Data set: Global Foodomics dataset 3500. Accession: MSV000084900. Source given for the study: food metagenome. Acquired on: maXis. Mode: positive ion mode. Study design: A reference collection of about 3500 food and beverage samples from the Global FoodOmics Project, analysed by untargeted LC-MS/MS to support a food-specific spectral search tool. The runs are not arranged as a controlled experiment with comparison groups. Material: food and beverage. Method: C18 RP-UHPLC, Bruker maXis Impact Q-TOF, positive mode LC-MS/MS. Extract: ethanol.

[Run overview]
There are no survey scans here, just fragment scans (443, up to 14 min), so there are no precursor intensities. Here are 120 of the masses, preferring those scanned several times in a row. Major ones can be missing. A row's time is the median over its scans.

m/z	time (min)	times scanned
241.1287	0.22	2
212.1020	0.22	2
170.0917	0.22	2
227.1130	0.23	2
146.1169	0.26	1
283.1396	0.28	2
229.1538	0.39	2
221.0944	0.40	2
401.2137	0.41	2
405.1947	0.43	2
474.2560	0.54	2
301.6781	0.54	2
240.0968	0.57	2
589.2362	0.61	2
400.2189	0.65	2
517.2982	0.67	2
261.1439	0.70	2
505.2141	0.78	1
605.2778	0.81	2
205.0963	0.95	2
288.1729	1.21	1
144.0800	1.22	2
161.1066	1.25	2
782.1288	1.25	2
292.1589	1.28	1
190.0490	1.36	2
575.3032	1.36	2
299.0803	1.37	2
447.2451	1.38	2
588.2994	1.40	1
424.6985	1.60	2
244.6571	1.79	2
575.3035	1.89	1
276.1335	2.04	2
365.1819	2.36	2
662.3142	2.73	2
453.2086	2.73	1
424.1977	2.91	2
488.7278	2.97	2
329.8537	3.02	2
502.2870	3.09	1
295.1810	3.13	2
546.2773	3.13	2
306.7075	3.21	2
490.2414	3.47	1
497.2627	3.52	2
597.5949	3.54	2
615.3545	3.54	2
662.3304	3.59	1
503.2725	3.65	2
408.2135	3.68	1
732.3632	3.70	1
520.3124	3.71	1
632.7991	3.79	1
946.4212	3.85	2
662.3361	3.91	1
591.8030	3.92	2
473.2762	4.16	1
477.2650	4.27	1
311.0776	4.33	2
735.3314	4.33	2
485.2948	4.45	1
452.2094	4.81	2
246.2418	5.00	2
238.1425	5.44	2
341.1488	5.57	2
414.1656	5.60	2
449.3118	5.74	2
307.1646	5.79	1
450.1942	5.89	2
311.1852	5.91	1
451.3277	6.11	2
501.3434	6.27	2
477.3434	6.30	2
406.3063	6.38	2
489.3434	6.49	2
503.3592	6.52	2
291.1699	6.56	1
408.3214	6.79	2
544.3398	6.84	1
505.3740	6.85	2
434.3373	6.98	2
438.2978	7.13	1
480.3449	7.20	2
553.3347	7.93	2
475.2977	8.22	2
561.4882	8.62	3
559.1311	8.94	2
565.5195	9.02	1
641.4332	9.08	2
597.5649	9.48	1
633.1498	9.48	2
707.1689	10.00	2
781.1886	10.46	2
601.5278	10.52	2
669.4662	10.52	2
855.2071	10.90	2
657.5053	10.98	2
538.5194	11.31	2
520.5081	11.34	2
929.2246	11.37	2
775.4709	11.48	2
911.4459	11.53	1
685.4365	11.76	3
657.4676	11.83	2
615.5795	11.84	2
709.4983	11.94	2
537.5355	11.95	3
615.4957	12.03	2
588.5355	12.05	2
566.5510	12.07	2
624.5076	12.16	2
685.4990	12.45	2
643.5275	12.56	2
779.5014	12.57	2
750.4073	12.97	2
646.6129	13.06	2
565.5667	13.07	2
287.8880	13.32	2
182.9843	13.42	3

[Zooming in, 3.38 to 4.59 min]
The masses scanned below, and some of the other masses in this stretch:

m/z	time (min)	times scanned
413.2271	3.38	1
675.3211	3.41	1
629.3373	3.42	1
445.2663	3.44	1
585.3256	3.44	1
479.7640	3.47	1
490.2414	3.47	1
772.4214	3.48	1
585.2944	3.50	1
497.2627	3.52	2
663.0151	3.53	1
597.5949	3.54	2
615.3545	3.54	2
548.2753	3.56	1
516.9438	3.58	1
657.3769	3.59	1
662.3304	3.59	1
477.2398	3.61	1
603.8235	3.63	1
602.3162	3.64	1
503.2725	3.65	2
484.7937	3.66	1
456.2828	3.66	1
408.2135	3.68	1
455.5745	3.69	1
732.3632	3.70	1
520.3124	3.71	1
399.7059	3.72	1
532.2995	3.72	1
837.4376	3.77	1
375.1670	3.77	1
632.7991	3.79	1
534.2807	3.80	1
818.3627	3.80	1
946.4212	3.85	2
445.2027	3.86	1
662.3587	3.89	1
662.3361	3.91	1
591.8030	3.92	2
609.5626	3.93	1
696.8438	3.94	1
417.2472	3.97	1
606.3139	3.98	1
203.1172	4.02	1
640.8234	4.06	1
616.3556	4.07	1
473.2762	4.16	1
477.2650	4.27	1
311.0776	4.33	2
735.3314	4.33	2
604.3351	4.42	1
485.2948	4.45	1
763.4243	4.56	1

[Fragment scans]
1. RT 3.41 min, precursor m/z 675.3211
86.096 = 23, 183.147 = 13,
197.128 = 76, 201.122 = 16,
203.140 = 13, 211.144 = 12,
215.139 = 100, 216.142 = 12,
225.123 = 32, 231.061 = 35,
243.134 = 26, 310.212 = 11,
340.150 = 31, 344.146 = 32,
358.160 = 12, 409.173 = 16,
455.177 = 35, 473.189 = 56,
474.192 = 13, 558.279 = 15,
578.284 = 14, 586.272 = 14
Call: Likely formula C28H46N6O13 ([M+H]+, ion C28H47N6O13+). Estimated probability 0.98.
Peak formulas, by exact mass: m/z 86.096 C5H12N+; m/z 197.128 C10H17N2O2+; m/z 201.122 C9H17N2O3+; m/z 203.140 C9H19N2O3+; m/z 211.144 C11H19N2O2+; m/z 215.139 C10H19N2O3+; m/z 225.123 C11H17N2O3+; m/z 473.189 C19H29N4O10+; m/z 558.279 C24H40N5O10+ loss of C4H7NO3; m/z 586.272 C25H40N5O11+ loss of C3H7NO2

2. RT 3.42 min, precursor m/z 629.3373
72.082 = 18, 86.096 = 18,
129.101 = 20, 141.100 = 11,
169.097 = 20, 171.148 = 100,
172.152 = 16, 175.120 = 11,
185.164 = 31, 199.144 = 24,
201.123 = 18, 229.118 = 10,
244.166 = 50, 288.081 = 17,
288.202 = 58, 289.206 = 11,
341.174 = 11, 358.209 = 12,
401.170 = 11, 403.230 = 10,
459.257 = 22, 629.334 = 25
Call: By mass alone: 86.096 C5H12N+, 72.082 C4H10N+. Often a marker: 86.096 (leucine or isoleucine immonium); isomers are possible. No formula scored well. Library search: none.

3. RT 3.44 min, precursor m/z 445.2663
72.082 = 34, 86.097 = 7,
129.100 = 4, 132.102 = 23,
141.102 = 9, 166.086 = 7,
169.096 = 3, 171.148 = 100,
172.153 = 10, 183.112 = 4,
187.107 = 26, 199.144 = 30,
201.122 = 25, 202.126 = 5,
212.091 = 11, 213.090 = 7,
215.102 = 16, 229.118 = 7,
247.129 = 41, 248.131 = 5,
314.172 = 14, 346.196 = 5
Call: Likely formula C20H36N4O7 ([M+H]+, ion C20H37N4O7+). Estimated probability 0.99.
Chance of each structure for C20H36N4O7 [M+H]+: CC(C)CC(NC(=O)C(CC(=O)O)NC(=O)C(NC(=O)C(N)C(C)C)C(C)C)C(=O)O (in silico) 0.16; CCC(C)C(NC(=O)C(CC(=O)O)NC(=O)C(NC(=O)C(N)C(C)C)C(C)C)C(=O)O (in silico) 0.05; not listed 0.79
Peak formulas, by exact mass: m/z 72.082 C4H10N+; m/z 86.097 C5H12N+; m/z 132.102 C6H14NO2+; m/z 141.102 C7H13N2O+; m/z 166.086 C9H12NO2+; m/z 171.148 C9H19N2O+; m/z 187.107 C8H15N2O3+; m/z 199.144 C10H19N2O2+; m/z 201.122 C9H17N2O3+; m/z 212.091 C10H14NO4+; m/z 213.090 C14H13O2+; m/z 215.102 C9H15N2O4+; m/z 229.118 C10H17N2O4+; m/z 247.129 C10H19N2O5+ loss of C10H18N2O2; m/z 346.196 C15H28N3O6+ loss of C5H9NO

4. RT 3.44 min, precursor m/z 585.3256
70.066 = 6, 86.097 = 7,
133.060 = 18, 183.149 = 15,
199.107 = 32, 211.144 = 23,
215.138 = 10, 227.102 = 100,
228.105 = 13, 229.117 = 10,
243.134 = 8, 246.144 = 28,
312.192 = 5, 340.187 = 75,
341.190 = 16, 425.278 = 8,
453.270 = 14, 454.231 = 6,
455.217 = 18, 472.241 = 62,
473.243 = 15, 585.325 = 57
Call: Likely formula C26H44N6O9 ([M+H]+, ion C26H45N6O9+). Estimated probability 1.00.
Chance of each structure for C26H44N6O9 [M+H]+: CCC(C)C(N)C(=O)N1CCCC1C(=O)NC(CCC(=O)O)C(=O)NC(C(=O)NC(CC(N)=O)C(=O)O)C(C)CC (in silico) 0.11; CCC(C)C(N)C(=O)N1CCCC1C(=O)NC(CCC(=O)O)C(=O)NC(CC(C)C)C(=O)NC(CC(N)=O)C(=O)O (in silico) 0.04; not listed 0.85
Peak formulas, by exact mass: m/z 70.066 C4H8N+; m/z 86.097 C5H12N+; m/z 133.060 C4H9N2O3+; m/z 183.149 C10H19N2O+; m/z 199.107 C9H15N2O3+; m/z 211.144 C11H19N2O2+; m/z 215.138 C10H19N2O3+; m/z 246.144 C10H20N3O4+; m/z 340.187 C16H26N3O5+; m/z 453.270 C22H37N4O6+ loss of C4H8N2O3; m/z 585.325 C26H45N6O9+ precursor

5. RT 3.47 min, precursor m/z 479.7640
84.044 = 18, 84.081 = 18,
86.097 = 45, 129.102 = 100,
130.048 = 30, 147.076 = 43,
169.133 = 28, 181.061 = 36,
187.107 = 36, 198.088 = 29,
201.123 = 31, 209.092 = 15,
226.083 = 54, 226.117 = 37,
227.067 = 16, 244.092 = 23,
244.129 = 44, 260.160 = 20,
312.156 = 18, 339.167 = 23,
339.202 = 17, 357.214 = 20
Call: By mass alone: 86.097 C5H12N+, 84.081 C5H10N+, 84.044 C4H6NO+. Often a marker: 86.097 (leucine or isoleucine immonium), 84.081 (lysine or pipecolate immonium), 84.044 (glutamate or glutamine fragment); isomers are possible. No formula scored well. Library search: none.

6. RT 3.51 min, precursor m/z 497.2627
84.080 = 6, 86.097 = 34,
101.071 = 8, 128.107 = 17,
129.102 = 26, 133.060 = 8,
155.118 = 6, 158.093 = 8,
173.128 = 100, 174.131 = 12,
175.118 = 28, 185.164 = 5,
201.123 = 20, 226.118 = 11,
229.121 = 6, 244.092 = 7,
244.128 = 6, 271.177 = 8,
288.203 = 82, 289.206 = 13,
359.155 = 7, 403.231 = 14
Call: By mass alone: 101.071 C4H9N2O+, 86.097 C5H12N+, 84.080 C5H10N+. Often a marker: 86.097 (leucine or isoleucine immonium); isomers are possible. Ranked ion formulas (unconfirmed): C28H37N2O6+ 0.10. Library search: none.

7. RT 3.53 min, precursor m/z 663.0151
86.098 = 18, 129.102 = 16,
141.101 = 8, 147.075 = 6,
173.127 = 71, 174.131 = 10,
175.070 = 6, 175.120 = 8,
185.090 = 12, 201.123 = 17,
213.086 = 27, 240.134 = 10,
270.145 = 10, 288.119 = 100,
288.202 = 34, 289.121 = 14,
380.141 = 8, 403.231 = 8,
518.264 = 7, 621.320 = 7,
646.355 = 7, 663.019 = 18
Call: By mass alone: 86.098 C5H12N+. Often a marker: 86.098 (leucine or isoleucine immonium); isomers are possible. No formula scored well. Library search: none.

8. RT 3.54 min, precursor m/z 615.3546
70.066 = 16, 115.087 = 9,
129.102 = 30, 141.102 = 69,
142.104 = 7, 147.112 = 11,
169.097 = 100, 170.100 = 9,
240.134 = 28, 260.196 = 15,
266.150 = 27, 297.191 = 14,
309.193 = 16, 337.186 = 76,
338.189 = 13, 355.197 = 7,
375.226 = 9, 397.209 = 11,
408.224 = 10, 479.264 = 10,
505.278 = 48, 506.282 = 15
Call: Ion formula probably C27H48N7O9+. The selected precursor is its M+1 isotope peak. Estimated probability 0.59.

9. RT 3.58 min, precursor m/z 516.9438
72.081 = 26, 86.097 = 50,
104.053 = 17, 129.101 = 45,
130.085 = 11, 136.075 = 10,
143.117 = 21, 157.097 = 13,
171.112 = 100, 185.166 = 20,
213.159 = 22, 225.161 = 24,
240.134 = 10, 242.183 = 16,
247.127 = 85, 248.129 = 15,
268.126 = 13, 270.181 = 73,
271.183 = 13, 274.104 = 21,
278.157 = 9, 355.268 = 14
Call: By mass alone: 86.097 C5H12N+, 72.081 C4H10N+. Often a marker: 86.097 (leucine or isoleucine immonium); isomers are possible. No formula scored well. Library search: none.

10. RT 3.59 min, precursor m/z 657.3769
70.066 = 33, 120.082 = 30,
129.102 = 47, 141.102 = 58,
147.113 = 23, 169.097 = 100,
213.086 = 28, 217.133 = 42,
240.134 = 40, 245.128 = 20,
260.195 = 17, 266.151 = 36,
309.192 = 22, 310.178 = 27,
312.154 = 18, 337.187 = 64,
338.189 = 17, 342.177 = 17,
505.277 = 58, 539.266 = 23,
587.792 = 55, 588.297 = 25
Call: By mass alone: 70.066 C4H8N+. Often a marker: 70.066 (proline immonium); isomers are possible. No formula scored well. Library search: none.

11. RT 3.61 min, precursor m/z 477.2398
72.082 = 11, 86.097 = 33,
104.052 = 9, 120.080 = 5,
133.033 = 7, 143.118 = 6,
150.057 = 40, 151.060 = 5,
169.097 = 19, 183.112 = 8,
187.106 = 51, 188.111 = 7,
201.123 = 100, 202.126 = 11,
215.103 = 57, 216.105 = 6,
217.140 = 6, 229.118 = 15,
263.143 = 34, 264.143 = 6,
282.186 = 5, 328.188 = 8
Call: Ion formula probably C20H37N4O7S+. This scan alone may not settle the call. Estimated probability 0.59.
Peak formulas, by exact mass: m/z 72.082 C4H10N+; m/z 86.097 C5H12N+; m/z 104.052 C4H10NS+; m/z 120.080 C8H10N+; m/z 143.118 C7H15N2O+; m/z 150.057 C5H12NO2S+; m/z 169.097 C8H13N2O2+; m/z 183.112 C9H15N2O2+; m/z 187.106 C8H15N2O3+; m/z 201.123 C9H17N2O3+; m/z 215.103 C9H15N2O4+; m/z 229.118 C10H17N2O4+

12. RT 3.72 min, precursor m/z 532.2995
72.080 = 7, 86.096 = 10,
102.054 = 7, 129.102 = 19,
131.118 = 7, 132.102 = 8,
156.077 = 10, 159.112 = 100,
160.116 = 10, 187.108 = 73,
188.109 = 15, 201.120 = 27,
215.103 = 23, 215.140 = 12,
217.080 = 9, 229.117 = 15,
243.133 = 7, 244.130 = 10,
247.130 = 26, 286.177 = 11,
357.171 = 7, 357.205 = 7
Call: By mass alone: 131.118 C6H15N2O+, 102.054 C4H8NO2+, 86.096 C5H12N+, 72.080 C4H10N+. No formula scored well. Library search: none.

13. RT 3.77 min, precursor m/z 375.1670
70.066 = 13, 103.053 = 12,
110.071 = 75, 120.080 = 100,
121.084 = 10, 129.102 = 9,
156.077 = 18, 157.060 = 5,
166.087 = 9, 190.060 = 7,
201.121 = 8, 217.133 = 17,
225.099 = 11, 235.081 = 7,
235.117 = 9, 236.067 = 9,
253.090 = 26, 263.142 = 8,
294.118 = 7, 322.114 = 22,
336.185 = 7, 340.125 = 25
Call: By mass alone: 70.066 C4H8N+. Ranked ion formulas (unconfirmed): C18H23N4O5+ 0.09. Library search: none.

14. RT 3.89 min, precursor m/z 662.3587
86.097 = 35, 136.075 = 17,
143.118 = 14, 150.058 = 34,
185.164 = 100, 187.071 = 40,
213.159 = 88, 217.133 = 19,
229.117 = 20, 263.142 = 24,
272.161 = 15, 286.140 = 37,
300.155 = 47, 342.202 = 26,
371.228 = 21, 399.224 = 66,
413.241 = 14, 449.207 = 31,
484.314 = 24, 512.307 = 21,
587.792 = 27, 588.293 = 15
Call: By mass alone: 86.097 C5H12N+. Often a marker: 86.097 (leucine or isoleucine immonium); isomers are possible. No formula scored well. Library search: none.

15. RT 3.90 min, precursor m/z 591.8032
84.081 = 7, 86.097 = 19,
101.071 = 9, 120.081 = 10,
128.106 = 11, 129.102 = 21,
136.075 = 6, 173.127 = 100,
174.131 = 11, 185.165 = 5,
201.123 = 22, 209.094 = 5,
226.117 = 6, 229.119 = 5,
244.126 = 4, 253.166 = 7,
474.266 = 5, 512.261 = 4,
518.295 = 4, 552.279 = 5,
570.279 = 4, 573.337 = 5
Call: By mass alone: 120.081 C8H10N+, 101.071 C4H9N2O+, 86.097 C5H12N+, 84.081 C5H10N+. Often a marker: 86.097 (leucine or isoleucine immonium); isomers are possible. No formula scored well. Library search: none.

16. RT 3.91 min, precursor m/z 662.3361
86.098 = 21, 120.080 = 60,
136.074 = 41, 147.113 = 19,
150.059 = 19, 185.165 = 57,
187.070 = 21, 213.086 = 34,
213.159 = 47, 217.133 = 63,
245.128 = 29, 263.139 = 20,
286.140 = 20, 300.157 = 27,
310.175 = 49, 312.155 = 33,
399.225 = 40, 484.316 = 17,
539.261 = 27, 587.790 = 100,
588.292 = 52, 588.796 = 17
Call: Ion formula probably C27H48N7O12+. The call may need more than this one scan. Estimated probability 0.55.
Chance of each structure for C27H47N7O12 [M+H]+: CC(C)C(NC(=O)C(CCC(=O)O)NC(=O)C(NC(=O)C(NC(=O)C(NC(=O)C(N)CC(N)=O)C(C)C)C(C)O)C(C)O)C(=O)O (in silico) 0.11; not listed 0.89
Peak formulas, by exact mass: m/z 86.098 C5H12N+; m/z 120.080 C8H10N+; m/z 136.074 C8H10NO+; m/z 147.113 C6H15N2O2+; m/z 185.165 C10H21N2O+; m/z 187.070 C7H11N2O4+; m/z 213.159 C11H21N2O2+; m/z 217.133 C13H17N2O+; m/z 245.128 C14H17N2O2+; m/z 588.292 C24H42N7O10+ loss of C3H6O2

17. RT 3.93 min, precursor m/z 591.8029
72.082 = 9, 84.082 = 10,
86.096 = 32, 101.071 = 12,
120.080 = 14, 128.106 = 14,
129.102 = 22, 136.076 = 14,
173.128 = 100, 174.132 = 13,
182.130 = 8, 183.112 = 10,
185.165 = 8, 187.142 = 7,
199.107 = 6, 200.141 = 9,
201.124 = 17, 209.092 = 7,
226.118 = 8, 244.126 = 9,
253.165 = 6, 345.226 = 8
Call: By mass alone: 101.071 C4H9N2O+, 86.096 C5H12N+. Often a marker: 86.096 (leucine or isoleucine immonium); isomers are possible. No formula scored well. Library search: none.

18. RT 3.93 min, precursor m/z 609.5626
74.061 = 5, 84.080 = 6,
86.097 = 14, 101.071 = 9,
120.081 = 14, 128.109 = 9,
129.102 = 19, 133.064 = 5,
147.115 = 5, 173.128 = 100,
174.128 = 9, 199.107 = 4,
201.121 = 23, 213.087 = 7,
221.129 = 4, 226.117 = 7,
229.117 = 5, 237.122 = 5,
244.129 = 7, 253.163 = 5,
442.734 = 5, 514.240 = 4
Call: By mass alone: 120.081 C8H10N+, 101.071 C4H9N2O+, 86.097 C5H12N+, 84.080 C5H10N+, 74.061 C3H8NO+. No formula scored well. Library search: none.

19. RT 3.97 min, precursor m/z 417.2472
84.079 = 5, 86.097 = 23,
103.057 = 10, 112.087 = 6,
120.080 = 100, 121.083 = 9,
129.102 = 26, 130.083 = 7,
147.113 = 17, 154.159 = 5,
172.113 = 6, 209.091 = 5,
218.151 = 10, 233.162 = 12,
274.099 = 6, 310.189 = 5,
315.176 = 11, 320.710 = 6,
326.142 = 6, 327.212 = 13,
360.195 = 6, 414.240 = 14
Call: By mass alone: 154.159 C10H20N+, 120.080 C8H10N+, 86.097 C5H12N+, 84.079 C5H10N+. Often a marker: 120.080 (phenylalanine immonium), 86.097 (leucine or isoleucine immonium); isomers are possible. No formula scored well. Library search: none.

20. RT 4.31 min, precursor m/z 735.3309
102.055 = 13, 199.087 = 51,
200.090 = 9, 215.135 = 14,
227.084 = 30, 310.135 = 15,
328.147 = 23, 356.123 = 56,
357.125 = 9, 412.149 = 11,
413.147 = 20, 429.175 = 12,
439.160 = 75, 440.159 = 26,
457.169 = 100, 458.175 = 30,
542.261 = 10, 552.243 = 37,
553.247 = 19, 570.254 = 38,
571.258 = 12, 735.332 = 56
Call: By mass alone: 102.055 C4H8NO2+. Ranked ion formulas (unconfirmed): C36H51N2O14+ 0.08. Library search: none.

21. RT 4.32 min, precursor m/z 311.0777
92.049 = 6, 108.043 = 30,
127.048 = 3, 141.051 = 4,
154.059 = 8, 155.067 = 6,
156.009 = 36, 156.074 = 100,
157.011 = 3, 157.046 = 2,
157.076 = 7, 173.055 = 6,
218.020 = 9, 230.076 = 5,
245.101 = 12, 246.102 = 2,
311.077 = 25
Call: The ion is C12H15N4O4S+. This scan alone may not settle the call.

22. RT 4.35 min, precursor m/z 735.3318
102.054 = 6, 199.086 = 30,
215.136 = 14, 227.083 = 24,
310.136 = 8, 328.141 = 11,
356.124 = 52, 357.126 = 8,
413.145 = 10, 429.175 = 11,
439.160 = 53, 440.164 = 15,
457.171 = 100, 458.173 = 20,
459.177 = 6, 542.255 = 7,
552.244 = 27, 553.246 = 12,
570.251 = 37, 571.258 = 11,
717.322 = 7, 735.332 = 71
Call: By mass alone: 102.054 C4H8NO2+. Ranked ion formulas (unconfirmed): C36H51N2O14+ 0.23. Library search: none.

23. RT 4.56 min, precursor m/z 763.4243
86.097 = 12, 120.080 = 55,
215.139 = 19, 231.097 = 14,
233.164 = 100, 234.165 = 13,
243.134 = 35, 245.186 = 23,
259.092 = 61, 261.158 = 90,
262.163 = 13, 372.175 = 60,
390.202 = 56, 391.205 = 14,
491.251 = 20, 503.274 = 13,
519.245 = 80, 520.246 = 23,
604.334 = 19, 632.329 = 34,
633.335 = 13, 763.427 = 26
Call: Likely formula C37H58N6O11 ([M+H]+, ion C37H59N6O11+). Estimated probability 0.86. Class: Carboxylic acids and derivatives.
Peak formulas, by exact mass: m/z 86.097 C5H12N+; m/z 120.080 C8H10N+; m/z 215.139 C10H19N2O3+; m/z 233.164 C14H21N2O+; m/z 245.186 C12H25N2O3+; m/z 261.158 C15H21N2O2+; m/z 519.245 C25H35N4O8+; m/z 763.427 C37H59N6O11+ precursor

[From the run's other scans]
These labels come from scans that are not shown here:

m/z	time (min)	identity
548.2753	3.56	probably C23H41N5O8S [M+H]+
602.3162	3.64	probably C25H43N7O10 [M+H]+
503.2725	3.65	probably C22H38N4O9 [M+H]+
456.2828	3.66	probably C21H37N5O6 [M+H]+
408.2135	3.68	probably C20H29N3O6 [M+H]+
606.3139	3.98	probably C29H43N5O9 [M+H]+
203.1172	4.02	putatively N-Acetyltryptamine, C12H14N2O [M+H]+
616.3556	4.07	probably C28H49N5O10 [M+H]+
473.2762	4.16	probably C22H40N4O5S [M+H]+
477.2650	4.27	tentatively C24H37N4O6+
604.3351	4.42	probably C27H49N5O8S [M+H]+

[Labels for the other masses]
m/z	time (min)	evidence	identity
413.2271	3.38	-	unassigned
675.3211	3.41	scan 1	probably C28H46N6O13 [M+H]+
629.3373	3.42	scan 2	unassigned
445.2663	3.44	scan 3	probably C20H36N4O7 [M+H]+
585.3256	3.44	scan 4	probably C26H44N6O9 [M+H]+
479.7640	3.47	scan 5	unassigned
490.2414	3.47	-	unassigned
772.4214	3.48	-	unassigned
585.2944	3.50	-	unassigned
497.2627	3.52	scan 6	unassigned
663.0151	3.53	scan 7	unassigned
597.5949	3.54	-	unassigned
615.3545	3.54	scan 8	perhaps an isotope peak of C27H48N7O9+
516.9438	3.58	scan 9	unassigned
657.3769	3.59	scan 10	unassigned
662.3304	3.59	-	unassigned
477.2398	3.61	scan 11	tentatively C20H37N4O7S+
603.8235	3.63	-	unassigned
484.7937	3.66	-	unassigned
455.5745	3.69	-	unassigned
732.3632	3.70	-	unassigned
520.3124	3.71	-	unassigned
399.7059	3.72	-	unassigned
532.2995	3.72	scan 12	unassigned
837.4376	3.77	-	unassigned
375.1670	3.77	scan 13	unassigned
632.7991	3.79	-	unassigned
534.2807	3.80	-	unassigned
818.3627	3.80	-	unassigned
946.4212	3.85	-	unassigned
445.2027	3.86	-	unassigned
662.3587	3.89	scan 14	unassigned
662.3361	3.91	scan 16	tentatively C27H48N7O12+
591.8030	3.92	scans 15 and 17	unassigned
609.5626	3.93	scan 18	unassigned
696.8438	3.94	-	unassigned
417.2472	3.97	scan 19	unassigned
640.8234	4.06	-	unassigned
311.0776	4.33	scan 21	probably C12H15N4O4S+
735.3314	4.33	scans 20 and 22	unassigned
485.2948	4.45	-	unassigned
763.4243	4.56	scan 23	probably C37H58N6O11 [M+H]+